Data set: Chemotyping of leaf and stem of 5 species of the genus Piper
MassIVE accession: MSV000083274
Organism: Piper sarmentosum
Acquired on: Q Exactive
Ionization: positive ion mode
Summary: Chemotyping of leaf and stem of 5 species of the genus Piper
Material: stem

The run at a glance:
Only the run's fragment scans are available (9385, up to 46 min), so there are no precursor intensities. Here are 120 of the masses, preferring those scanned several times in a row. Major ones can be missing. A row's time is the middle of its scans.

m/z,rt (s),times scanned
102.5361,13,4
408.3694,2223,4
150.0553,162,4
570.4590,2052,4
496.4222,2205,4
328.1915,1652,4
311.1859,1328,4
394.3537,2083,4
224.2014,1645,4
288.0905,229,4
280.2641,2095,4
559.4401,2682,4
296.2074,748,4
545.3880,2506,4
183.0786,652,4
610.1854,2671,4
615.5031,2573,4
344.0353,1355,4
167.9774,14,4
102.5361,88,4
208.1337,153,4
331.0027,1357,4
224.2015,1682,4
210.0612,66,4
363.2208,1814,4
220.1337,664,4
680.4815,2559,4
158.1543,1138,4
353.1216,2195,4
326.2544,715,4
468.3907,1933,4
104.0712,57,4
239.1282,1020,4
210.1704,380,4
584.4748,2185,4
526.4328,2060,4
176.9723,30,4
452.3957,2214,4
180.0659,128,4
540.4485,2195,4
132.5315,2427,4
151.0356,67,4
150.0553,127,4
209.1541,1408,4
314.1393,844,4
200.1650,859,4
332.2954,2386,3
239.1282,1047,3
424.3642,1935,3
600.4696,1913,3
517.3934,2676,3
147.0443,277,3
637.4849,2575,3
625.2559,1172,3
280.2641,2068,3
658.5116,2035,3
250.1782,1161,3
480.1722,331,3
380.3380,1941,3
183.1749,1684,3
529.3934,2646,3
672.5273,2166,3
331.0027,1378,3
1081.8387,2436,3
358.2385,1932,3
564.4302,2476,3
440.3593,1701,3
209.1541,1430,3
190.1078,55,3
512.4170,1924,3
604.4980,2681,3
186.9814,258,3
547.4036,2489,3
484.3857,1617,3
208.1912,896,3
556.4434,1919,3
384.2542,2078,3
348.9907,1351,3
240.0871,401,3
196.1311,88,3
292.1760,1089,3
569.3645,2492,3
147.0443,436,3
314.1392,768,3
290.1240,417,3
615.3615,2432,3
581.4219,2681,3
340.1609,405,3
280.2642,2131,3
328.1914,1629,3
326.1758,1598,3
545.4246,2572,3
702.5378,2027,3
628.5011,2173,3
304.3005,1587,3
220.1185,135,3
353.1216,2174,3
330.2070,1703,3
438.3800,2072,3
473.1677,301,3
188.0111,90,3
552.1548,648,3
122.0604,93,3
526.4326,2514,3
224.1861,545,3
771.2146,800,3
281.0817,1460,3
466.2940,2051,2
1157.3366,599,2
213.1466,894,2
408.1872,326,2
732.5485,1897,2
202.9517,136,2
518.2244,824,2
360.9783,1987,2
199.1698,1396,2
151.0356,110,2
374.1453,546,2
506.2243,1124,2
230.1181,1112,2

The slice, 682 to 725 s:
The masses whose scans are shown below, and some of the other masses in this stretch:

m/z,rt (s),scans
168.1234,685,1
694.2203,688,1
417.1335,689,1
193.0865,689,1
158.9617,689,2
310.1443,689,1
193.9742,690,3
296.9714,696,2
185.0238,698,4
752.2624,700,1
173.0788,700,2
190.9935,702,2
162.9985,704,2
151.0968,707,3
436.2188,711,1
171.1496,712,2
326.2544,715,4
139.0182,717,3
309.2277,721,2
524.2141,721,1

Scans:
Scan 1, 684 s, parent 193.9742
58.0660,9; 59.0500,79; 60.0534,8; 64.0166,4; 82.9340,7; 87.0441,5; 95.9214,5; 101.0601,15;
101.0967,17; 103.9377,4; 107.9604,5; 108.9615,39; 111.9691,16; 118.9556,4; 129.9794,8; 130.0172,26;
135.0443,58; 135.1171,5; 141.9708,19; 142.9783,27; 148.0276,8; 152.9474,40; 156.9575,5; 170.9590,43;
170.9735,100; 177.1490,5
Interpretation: Not annotated.

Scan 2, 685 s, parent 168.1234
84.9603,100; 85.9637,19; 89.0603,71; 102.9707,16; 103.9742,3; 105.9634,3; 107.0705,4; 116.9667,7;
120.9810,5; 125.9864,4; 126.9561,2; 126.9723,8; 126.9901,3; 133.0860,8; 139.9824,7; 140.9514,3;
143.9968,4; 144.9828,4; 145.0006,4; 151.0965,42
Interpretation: C6H18NO4+; most likely C6H14O4 as [M+NH4]+. No structure assigned. Some main peaks are unassigned, so the spectrum may be mixed.

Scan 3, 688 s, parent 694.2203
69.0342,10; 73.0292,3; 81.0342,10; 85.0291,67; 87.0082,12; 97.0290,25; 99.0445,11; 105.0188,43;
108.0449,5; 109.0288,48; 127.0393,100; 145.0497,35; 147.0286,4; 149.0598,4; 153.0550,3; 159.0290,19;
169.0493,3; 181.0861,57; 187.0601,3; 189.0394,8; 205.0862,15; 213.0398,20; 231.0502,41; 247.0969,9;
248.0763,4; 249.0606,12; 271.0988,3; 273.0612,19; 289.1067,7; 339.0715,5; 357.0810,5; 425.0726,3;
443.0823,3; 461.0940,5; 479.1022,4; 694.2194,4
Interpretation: C28H40NO19+; most likely C28H36O19 as [M+NH4]+. No structure assigned. Likely class: Organooxygen compounds.
Fragment ions: 69.0342 = C4H5O+ | 81.0342 = C5H5O+ | 85.0291 = C4H5O2+ | 87.0082 = C3H3O3+ | 97.0290 = C5H5O2+ | 99.0445 = C5H7O2+ | 105.0188 = C3H5O4+ | 109.0288 = C6H5O2+ | 127.0393 = C6H7O3+ | 145.0497 = C6H9O4+ | 147.0286 = C5H7O5+ | 159.0290 = C6H7O5+ | 181.0861 = C10H13O3+ | 189.0394 = C7H9O6+ | 205.0862 = C12H13O3+ | 213.0398 = C9H9O6+ | 231.0502 = C9H11O7+ | 247.0969 = C14H15O4+ | 249.0606 = C9H13O8+ | 273.0612 = C11H13O8+ | 289.1067 = C16H17O5+ | 339.0715 = C15H15O9+ | 461.0940 = C18H21O14+ | 694.2194 = C28H40NO19+ (precursor)

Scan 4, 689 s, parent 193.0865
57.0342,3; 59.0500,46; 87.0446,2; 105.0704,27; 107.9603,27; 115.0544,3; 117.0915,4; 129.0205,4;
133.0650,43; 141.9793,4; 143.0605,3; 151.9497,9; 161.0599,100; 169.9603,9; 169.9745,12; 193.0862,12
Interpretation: The ion is C11H13O3+. Likely class: Phenols.
Fragment ions: 59.0500 = C3H7O+ loss of C8H6O2 | 105.0704 = C8H9+ loss of C3H4O3 | 133.0650 = C9H9O+ loss of C2H4O2 | 161.0599 = C10H9O2+ loss of CH4O | 193.0862 = C11H13O3+ (precursor)

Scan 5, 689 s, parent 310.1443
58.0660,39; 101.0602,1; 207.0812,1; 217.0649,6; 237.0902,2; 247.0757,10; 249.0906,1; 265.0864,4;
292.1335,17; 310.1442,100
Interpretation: [M]+ of C19H20NO3; best candidate, uncertain: C[N+]1(C)CCc2cc3c(c4c2C1C(O)c1ccccc1-4)OCO3.
Structure candidates for C19H20NO3 [M]+, most likely first: C[N+]1(C)CCc2cc3c(c4c2C1C(O)c1ccccc1-4)OCO3 (0.61) | not listed (0.39)
Fragment ions: 58.0660 = C3H8N+ | 217.0649 = C16H9O+ | 247.0757 = C17H11O2+ | 265.0864 = C17H13O3+ loss of C2H7N | 292.1335 = C19H18NO2+ loss of H2O | 310.1442 = C19H20NO3+ (precursor)

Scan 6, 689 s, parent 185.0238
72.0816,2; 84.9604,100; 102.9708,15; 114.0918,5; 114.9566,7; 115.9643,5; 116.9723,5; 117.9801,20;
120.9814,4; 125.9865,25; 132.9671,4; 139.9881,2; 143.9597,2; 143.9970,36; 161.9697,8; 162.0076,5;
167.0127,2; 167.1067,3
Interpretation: Likely inorganic or metal-containing ion.

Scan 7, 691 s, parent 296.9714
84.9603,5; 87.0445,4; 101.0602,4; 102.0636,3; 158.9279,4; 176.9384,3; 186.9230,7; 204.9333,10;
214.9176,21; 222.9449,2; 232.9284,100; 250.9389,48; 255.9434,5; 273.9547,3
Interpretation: Likely inorganic or metal-containing ion.

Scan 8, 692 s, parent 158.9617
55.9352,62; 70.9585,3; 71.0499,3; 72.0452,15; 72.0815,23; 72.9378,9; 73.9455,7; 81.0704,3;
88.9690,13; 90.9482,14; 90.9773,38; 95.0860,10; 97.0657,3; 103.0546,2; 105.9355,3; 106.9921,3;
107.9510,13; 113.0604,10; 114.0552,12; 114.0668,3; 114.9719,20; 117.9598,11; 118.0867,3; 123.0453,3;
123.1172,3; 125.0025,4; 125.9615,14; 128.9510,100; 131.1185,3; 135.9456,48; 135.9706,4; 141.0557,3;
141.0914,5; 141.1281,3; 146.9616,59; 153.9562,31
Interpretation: Likely salt cluster ion.

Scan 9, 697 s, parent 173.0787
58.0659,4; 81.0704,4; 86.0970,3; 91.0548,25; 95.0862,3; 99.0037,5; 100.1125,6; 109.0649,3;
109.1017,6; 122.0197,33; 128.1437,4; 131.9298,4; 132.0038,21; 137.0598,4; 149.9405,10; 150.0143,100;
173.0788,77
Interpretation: The ion is C6H14NaO4+. Another ion of the same compound would help confirm this. Some main peaks are unassigned, so the spectrum may be mixed.

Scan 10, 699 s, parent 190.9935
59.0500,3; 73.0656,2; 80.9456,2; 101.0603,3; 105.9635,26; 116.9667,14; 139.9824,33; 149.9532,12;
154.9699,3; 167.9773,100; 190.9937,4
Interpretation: Likely inorganic or metal-containing ion.

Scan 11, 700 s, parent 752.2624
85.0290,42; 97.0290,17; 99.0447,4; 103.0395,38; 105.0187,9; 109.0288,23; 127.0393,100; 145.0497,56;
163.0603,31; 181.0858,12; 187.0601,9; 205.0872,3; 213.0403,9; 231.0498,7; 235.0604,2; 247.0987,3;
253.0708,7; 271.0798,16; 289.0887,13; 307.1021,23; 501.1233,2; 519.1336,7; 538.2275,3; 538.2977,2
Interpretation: Best ion formula, uncertain: C31H46NO20+.
Fragment ions: 85.0290 = C4H5O2+ | 97.0290 = C5H5O2+ | 99.0447 = C5H7O2+ | 103.0395 = C4H7O3+ | 105.0187 = C3H5O4+ | 109.0288 = C6H5O2+ | 127.0393 = C6H7O3+ | 145.0497 = C6H9O4+ | 163.0603 = C6H11O5+ | 181.0858 = C10H13O3+ | 187.0601 = C8H11O5+ | 213.0403 = C9H9O6+ | 231.0498 = C9H11O7+ | 253.0708 = C12H13O6+ | 307.1021 = C12H19O9+

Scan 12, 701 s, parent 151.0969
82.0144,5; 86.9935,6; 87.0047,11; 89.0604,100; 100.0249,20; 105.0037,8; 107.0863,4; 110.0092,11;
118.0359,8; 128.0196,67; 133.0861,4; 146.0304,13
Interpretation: [M+H]+ of C6H14O4, probably Triethylene glycol, OCCOCCOCCO. Some main peaks are unassigned, so the spectrum may be mixed.

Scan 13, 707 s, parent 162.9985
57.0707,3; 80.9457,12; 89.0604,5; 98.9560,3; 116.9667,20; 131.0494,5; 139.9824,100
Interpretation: Likely inorganic or metal-containing ion.

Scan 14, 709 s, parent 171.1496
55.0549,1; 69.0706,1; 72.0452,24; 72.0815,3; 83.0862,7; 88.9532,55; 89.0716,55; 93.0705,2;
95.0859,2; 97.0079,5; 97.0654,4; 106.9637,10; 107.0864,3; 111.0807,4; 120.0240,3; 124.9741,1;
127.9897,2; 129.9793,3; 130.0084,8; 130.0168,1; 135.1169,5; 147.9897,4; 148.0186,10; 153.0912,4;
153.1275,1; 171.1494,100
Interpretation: [M+H]+ of C9H18N2O; best candidate, uncertain: 3-Cyclohexyl-1,1-dimethylurea, CN(C)C(=O)NC1CCCCC1.
Structure candidates for C9H18N2O [M+H]+, most likely first: 3-Cyclohexyl-1,1-dimethylurea, CN(C)C(=O)NC1CCCCC1 (0.52) | not listed (0.48)
Fragment ions: 72.0452 = C3H6NO+ loss of C6H13N | 72.0815 = C4H10N+ loss of C5H9NO | 83.0862 = C6H11+ loss of C3H8N2O | 89.0716 = C3H9N2O+ loss of C6H10 | 97.0654 = C6H9O+ loss of C3H10N2 | 107.0864 = C8H11+ | 111.0807 = C7H11O+ loss of C2H8N2 | 171.1494 = C9H19N2O+ (precursor)

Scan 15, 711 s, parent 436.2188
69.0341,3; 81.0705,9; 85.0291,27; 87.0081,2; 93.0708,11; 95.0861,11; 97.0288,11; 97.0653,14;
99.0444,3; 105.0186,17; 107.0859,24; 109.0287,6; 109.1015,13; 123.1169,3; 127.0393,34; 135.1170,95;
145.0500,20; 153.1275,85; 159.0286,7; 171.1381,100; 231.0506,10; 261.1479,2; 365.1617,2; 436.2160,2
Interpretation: C19H34NO10+; most likely C19H30O10 as [M+NH4]+. No structure assigned. A better scan would help confirm this.
Structure candidates for C19H30O10 [M+NH4]+, most likely first: CC(C)C1=C(OC2OC(COC(=O)CC(=O)O)C(O)C(O)C2O)CC(C)(O)CC1 (0.06) | CC(C)C1=CC(OC2OC(COC(=O)CC(=O)O)C(O)C(O)C2O)C(C)(O)CC1 (0.05) | not listed (0.89)
Fragment ions: 81.0705 = C6H9+ | 85.0291 = C4H5O2+ | 93.0708 = C7H9+ | 95.0861 = C7H11+ | 97.0288 = C5H5O2+ | 97.0653 = C6H9O+ | 105.0186 = C3H5O4+ | 107.0859 = C8H11+ | 109.0287 = C6H5O2+ | 109.1015 = C8H13+ | 127.0393 = C6H7O3+ | 135.1170 = C10H15+ | 145.0500 = C6H9O4+ | 153.1275 = C10H17O+ | 159.0286 = C6H7O5+ | 171.1381 = C10H19O2+ | 231.0506 = C9H11O7+ | 436.2160 = C19H34NO10+ (precursor)

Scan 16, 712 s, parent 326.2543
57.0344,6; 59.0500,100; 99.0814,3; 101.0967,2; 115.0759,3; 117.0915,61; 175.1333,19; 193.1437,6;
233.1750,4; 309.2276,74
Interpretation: [M+NH4]+ of C15H32O6, probably PPG (5), CC(O)COC(C)COC(C)COC(C)COC(C)CO. Likely class: Organooxygen compounds.
Structure candidates for C15H32O6 [M+NH4]+, most likely first: PPG (5), CC(O)COC(C)COC(C)COC(C)COC(C)CO (0.70) | OCCCOCCCOCCCOCCCOCCCO (0.09) | CC(O)COCC(C)OC(C)COCC(C)OC(C)CO (0.03) | not listed (0.18)
Fragment ions: 57.0344 = C3H5O+ | 59.0500 = C3H7O+ | 117.0915 = C6H13O2+ | 175.1333 = C9H19O3+ | 193.1437 = C9H21O4+ loss of C6H15NO2 | 233.1750 = C12H25O4+ | 309.2276 = C15H33O6+ loss of NH3

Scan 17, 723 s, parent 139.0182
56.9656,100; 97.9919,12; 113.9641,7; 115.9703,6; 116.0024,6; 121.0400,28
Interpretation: Likely calcium adduct ion: CaC4H7N2O+.

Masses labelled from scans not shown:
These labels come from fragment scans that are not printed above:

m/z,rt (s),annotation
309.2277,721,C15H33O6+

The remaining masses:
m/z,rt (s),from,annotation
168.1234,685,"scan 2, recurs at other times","probably C6H14O4 [M+NH4]+ (the spectrum may be mixed) (perhaps background, or a peak's tail)"
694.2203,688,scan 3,probably C28H36O19 [M+NH4]+
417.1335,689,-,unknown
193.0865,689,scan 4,C11H13O3+
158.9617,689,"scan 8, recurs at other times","probably a salt cluster ion (perhaps background, or a peak's tail)"
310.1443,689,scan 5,"tentatively C[N+]1(C)CCc2cc3c(c4c2C1C(O)c1ccccc1-4)OCO3, C19H20NO3 [M]+"
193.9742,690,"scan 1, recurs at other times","unknown (perhaps background, or a peak's tail)"
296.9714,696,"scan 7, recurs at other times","probably an inorganic or metal-containing ion (perhaps background, or a peak's tail)"
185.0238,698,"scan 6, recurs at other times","probably an inorganic or metal-containing ion (perhaps background, or a peak's tail)"
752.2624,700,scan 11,tentatively C31H46NO20+
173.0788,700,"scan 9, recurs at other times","probably C6H14NaO4+ (the spectrum may be mixed) (perhaps background, or a peak's tail)"
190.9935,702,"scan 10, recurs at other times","probably an inorganic or metal-containing ion (perhaps background, or a peak's tail)"
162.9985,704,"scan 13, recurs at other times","probably an inorganic or metal-containing ion (perhaps background, or a peak's tail)"
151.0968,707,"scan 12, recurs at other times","likely Triethylene glycol, C6H14O4 [M+H]+ (the spectrum may be mixed), usually a lab contaminant (perhaps background, or a peak's tail)"
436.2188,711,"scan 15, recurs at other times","probably C19H30O10 [M+NH4]+ (perhaps background, or a peak's tail)"
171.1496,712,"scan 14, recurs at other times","tentatively 3-Cyclohexyl-1,1-dimethylurea, C9H18N2O [M+H]+ (perhaps background, or a peak's tail)"
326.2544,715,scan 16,"likely PPG (5), C15H32O6 [M+NH4]+, usually a lab contaminant"
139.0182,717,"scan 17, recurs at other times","probably a calcium adduct ion (perhaps background, or a peak's tail)"
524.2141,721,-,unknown